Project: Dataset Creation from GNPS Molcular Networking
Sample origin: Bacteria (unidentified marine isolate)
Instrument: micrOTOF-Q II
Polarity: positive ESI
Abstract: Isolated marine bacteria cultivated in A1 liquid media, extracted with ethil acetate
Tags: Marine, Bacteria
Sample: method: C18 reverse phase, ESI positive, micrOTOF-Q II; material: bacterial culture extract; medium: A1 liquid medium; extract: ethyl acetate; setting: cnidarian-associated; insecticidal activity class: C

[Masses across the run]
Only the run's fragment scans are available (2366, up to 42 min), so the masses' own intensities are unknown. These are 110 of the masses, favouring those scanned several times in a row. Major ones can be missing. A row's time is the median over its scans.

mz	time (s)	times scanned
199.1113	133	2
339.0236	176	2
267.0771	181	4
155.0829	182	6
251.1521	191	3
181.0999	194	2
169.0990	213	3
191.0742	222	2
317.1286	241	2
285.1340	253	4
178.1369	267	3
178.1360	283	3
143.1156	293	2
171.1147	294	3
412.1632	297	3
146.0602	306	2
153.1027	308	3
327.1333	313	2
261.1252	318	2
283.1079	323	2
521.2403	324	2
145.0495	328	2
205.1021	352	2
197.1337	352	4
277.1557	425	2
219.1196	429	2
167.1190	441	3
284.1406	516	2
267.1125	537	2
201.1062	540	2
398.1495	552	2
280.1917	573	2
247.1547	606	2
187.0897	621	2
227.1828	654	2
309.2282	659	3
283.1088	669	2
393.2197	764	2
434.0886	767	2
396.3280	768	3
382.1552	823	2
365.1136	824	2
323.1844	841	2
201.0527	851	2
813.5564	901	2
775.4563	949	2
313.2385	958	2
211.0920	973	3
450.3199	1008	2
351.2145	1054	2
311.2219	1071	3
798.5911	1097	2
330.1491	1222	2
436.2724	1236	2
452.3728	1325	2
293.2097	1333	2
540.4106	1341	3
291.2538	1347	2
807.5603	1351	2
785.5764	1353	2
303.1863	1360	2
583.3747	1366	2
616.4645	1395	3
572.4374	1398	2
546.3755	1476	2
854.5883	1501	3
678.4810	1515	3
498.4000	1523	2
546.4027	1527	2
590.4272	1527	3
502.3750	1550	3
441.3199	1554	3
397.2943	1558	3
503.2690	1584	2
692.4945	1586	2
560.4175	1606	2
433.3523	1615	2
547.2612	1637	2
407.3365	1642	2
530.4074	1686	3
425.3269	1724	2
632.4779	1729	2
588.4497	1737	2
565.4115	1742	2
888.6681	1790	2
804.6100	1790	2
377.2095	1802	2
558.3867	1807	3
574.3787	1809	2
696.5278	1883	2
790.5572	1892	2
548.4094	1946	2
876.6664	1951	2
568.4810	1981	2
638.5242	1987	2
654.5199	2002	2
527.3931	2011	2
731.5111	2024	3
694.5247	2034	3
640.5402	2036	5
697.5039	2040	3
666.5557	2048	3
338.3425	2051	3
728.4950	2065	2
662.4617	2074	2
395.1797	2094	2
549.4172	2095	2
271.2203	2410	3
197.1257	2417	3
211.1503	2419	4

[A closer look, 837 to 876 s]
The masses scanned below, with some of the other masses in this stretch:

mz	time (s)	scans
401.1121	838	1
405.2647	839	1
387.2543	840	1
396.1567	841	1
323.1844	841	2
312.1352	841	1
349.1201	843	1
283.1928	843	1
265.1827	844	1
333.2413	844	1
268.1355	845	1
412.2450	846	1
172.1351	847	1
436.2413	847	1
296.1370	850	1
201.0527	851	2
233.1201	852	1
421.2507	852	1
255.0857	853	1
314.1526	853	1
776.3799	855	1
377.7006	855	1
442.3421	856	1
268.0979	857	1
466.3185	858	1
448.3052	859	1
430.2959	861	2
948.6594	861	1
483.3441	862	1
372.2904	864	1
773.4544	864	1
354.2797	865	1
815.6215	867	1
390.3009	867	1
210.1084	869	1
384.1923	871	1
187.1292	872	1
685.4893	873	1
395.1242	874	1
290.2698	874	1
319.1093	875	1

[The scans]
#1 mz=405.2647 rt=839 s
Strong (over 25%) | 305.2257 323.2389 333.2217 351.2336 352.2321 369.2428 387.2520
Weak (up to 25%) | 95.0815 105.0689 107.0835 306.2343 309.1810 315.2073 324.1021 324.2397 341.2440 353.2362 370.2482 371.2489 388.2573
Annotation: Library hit: 3a-7,12-diketo-cholanic-acid; C24H36O5; [M+H]+; C1(O)CCC2(C)C(CC(=O)C3C2CC(=O)C2(C)C(C(C)CCC(=O)O)CCC32)C1. Could also be CC(CCC(=O)O)C1CCC2C3C(=O)C(=O)C4CC(O)CCC4(C)C3CCC12C.
Assigned peaks: 305.2257 = C23H29+; 315.2073 = C24H27+; 333.2217 = C24H29O+; 341.2440 = C23H33O2+ (loss of CH2O2 + H2O); 369.2428 = C24H33O3+ (loss of 2 H2O); 387.2520 = C24H35O4+ (loss of H2O)

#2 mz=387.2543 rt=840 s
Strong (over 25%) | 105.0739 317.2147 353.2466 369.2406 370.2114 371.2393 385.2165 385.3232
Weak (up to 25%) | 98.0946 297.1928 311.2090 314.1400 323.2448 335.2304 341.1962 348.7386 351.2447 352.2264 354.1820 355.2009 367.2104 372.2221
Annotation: Ion formula probably C24H35O4+. Some main peaks are unassigned, so the spectrum may be mixed.

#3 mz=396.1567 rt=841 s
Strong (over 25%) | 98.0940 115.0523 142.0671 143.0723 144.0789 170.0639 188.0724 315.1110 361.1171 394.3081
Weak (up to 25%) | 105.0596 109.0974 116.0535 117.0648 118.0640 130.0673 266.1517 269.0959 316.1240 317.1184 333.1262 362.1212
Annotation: Precursor loses H2O + NH3 to 361.1171. Fragments with one fitting formula: 118.0640 C8H8N+, 117.0648 C4H9N2O2+.

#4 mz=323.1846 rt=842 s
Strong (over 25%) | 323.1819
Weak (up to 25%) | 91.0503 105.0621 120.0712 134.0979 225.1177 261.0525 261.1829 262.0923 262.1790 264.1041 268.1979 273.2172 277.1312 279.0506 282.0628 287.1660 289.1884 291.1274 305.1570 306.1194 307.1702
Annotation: Unknown.

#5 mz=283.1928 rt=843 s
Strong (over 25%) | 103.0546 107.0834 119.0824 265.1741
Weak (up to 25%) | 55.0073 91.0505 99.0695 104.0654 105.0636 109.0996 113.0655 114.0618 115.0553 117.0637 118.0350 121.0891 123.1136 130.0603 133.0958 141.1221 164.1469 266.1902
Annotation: Unknown.

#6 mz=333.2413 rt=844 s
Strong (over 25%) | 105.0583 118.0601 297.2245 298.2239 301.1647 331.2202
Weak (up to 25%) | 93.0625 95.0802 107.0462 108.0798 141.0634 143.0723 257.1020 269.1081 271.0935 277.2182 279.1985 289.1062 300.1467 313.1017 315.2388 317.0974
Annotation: Fragments with one fitting formula: 108.0798 C7H10N+.

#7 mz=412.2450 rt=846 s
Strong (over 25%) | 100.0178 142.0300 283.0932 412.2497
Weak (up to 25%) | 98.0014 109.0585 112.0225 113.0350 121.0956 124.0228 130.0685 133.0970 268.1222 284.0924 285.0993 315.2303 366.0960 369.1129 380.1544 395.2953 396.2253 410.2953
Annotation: Fragments with one fitting formula: 121.0956 C4H13N2O2+.

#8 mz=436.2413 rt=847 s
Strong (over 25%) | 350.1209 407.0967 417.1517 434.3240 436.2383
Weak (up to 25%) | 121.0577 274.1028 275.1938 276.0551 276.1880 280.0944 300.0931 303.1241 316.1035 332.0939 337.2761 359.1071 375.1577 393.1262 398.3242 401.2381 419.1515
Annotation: Unassigned.

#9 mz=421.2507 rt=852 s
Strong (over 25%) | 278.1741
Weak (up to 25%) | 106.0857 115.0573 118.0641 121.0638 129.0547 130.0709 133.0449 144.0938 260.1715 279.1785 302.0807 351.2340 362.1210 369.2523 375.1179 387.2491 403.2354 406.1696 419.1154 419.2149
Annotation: Ion formula probably C26H33N2O3+. Estimated probability 0.57.
Assigned peaks: 118.0641 = C8H8N+; 129.0547 = C6H9O3+; 278.1741 = C16H24NO3+ (loss of C10H9N); 403.2354 = C26H31N2O2+ (loss of H2O)

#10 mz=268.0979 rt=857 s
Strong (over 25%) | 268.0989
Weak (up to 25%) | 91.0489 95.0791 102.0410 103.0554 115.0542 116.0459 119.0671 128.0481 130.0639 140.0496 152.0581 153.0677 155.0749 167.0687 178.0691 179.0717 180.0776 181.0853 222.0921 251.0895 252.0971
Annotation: Fragments with one fitting formula: 130.0639 C9H8N+, 115.0542 C9H7+.

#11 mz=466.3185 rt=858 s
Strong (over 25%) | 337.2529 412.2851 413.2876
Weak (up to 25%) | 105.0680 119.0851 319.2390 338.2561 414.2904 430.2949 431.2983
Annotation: Formula C26H43NO6, ion [M+H]+. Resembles glycocholic acid (CC(CCC(=O)NCC(=O)O)C1CCC2C3C(O)CC4CC(O)CCC4(C)C3CC(O)C12C) but not peak for peak; possibly an isomer.
Assigned peaks: 319.2390 = C24H31+; 337.2529 = C24H33O+; 412.2851 = C26H38NO3+ (loss of 3 H2O); 430.2949 = C26H40NO4+ (loss of 2 H2O)

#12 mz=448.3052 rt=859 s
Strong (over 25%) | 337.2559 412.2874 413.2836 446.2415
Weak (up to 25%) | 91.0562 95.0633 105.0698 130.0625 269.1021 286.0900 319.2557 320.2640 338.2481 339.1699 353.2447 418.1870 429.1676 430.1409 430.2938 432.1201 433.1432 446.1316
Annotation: Ion formula probably C26H42NO5+.

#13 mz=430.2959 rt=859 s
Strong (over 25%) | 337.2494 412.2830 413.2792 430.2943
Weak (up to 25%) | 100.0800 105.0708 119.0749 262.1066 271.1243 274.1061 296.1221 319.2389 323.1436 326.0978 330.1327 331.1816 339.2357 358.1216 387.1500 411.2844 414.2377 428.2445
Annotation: Elutes with scan 11, and together they fit one molecule, C26H43NO6, as [M+H]+ there and [M+H-2H2O]+ here. So this ion is probably C26H40NO4+.
Assigned peaks: 262.1066 = C14H16NO4+ (loss of C12H24); 274.1061 = C15H16NO4+ (loss of C11H24); 319.2389 = C24H31+; 337.2494 = C24H33O+ (loss of C2H7NO3); 412.2830 = C26H38NO3+ (loss of H2O); 430.2943 = C26H40NO4+ (precursor)

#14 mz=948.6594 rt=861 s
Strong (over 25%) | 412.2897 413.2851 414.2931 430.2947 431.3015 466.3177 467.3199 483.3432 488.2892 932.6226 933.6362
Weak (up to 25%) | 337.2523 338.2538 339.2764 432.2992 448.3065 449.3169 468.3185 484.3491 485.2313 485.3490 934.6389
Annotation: Elutes with scan 11, and the two masses fit one molecule, C26H43NO6, as [M+H]+ there and [2M+NH4]+ here. [2M+NH4]+ of C26H43NO6; probably glycocholic acid, CC(CCC(=O)NCC(=O)O)C1CCC2C3C(O)CC4CC(O)CCC4(C)C3CC(O)C12C or a near isomer. Another ion of the same compound would help confirm this. Estimated probability 0.85.
Assigned peaks: 337.2523 = C24H33O+; 338.2538 = C16H36NO6+; 339.2764 = C23H35N2+; 412.2897 = C19H42NO8+; 414.2931 = C21H40N3O5+; 430.2947 = C26H40NO4+; 432.2992 = C28H38N3O+; 466.3177 = C32H40N3+; 467.3199 = C23H47O9+; 468.3185 = C28H42N3O3+; 484.3491 = C29H46N3O3+; 485.3490 = C33H45N2O+; 932.6226 = C52H88N2O12+•

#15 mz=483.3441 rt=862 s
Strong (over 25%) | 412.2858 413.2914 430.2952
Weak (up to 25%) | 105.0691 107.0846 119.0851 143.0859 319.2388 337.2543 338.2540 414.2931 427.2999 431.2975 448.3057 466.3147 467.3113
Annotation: Elutes with scan 14, and the two masses fit one molecule, C26H43NO6, as [2M+NH4]+ there and [M+NH4]+ here. The ion is then C26H47N2O6+.

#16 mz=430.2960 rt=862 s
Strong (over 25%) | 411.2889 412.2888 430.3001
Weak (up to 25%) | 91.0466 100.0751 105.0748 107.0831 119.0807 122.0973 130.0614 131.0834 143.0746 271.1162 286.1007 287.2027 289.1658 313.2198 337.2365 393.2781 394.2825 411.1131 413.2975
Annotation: Comes out with scan 14, and the two masses fit one molecule, C26H43NO6, as [2M+NH4]+ there and [M+H-2H2O]+ here. The ion is then C26H40NO4+.

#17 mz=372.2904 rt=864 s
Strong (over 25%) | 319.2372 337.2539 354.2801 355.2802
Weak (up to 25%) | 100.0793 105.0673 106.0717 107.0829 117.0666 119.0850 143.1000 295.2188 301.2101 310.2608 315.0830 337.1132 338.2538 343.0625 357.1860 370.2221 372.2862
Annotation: Ion formula probably C24H38NO2+. Another ion of the same compound would help confirm this.

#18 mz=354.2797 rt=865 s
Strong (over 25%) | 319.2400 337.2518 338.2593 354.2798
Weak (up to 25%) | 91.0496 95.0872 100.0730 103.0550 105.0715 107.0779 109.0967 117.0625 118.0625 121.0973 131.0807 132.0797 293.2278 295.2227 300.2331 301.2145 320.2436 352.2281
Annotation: Ion formula probably C24H36NO+. Estimated probability 0.82.
Assigned peaks: 132.0797 = C9H10N+; 319.2400 = C24H31+ (loss of H2O + NH3); 337.2518 = C24H33O+ (loss of NH3); 338.2593 = C24H34O+•; 354.2798 = C24H36NO+ (precursor)

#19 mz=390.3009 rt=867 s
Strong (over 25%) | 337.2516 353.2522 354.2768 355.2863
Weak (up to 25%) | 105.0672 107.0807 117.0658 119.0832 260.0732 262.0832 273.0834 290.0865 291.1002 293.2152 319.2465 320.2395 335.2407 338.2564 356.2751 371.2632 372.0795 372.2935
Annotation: Composition C24H40NO3+; not identified further. Estimated probability 0.99. Likely class: Steroids and steroid derivatives.
Chance of each structure: 0.23 CC(CCC(N)=O)C1CCC2C3C(O)CC4CC(O)CCC4(C)C3CC(O)C12C as [M+H-H2O]+; 0.13 CC(CCC(N)=O)C1CCC2C3C(=O)CC4CC(O)CCC4(C)C3CCC12C as [M+H]+; 0.04 CC(CCC(N)=O)C1CCC2C3C=CC4CC(O)CCC4(C)C3CC(O)C12C as [M+H]+ (in silico); 0.60 none of these
Assigned peaks: 337.2516 = C24H33O+ (loss of 2 H2O + NH3); 354.2768 = C24H36NO+ (loss of 2 H2O); 355.2863 = C24H37NO+•

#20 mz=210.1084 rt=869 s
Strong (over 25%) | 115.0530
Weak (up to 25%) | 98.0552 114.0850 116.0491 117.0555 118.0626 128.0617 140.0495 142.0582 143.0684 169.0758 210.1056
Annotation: No annotation.

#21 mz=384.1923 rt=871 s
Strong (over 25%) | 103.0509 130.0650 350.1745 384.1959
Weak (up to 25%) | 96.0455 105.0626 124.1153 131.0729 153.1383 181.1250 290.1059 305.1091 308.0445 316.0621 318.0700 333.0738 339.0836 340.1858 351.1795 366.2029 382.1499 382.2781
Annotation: Fragments with one fitting formula: 153.1383 C9H17N2+, 130.0650 C9H8N+.

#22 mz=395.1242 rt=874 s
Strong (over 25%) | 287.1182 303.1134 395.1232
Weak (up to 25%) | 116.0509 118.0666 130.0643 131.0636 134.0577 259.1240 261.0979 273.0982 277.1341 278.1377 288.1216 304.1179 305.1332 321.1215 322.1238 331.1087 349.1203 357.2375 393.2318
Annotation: Precursor loses C2H2O3 to 321.1215. Fragments with one fitting formula: 130.0643 C9H8N+. Ranked ion formulas (unconfirmed): C19H18F3N2O4+ 0.20.

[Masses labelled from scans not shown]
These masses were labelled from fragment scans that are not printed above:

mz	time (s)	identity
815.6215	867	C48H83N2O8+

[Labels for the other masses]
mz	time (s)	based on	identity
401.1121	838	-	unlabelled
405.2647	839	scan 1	putatively 3a-7,12-diketo-cholanic-acid or an isomer, C24H36O5 [M+H]+
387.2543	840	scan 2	tentatively C24H35O4+ (the spectrum may be mixed)
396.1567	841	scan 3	unlabelled
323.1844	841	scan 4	unlabelled
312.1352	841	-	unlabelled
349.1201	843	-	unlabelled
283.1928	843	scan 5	unlabelled
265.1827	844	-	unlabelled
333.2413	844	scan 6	unlabelled
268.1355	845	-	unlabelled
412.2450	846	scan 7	unlabelled
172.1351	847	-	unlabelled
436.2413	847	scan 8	unlabelled
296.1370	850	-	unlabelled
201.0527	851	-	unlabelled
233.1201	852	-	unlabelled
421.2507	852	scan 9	tentatively C26H33N2O3+
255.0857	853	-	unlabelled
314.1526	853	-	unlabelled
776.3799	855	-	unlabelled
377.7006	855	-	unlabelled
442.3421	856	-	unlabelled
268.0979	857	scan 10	unlabelled
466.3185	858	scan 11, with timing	probably [M+H]+ of the molecule that gives 948.6594 (likely glycocholic acid or an isomer)
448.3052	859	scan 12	tentatively C26H42NO5+
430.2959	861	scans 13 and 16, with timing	probably [M+H-2H2O]+ of the molecule that gives 948.6594 (likely glycocholic acid or an isomer)
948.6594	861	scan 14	likely glycocholic acid or an isomer, C26H43NO6 [2M+NH4]+
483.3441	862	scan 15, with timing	probably [M+NH4]+ of the molecule that gives 948.6594 (likely glycocholic acid or an isomer)
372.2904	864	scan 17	tentatively C24H38NO2+
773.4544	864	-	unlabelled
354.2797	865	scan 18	tentatively C24H36NO+
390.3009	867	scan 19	C24H40NO3+
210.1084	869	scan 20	unlabelled
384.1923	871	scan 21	unlabelled
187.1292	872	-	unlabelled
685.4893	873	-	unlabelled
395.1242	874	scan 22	unlabelled
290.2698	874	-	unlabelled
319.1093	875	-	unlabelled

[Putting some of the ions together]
- At 861 s, 4 masses probably come from one molecule, likely glycocholic acid or an isomer (C26H43NO6): 948.6594 [2M+NH4]+, 466.3185 [M+H]+, 483.3441 [M+NH4]+ and 430.2959 [M+H-2H2O]+.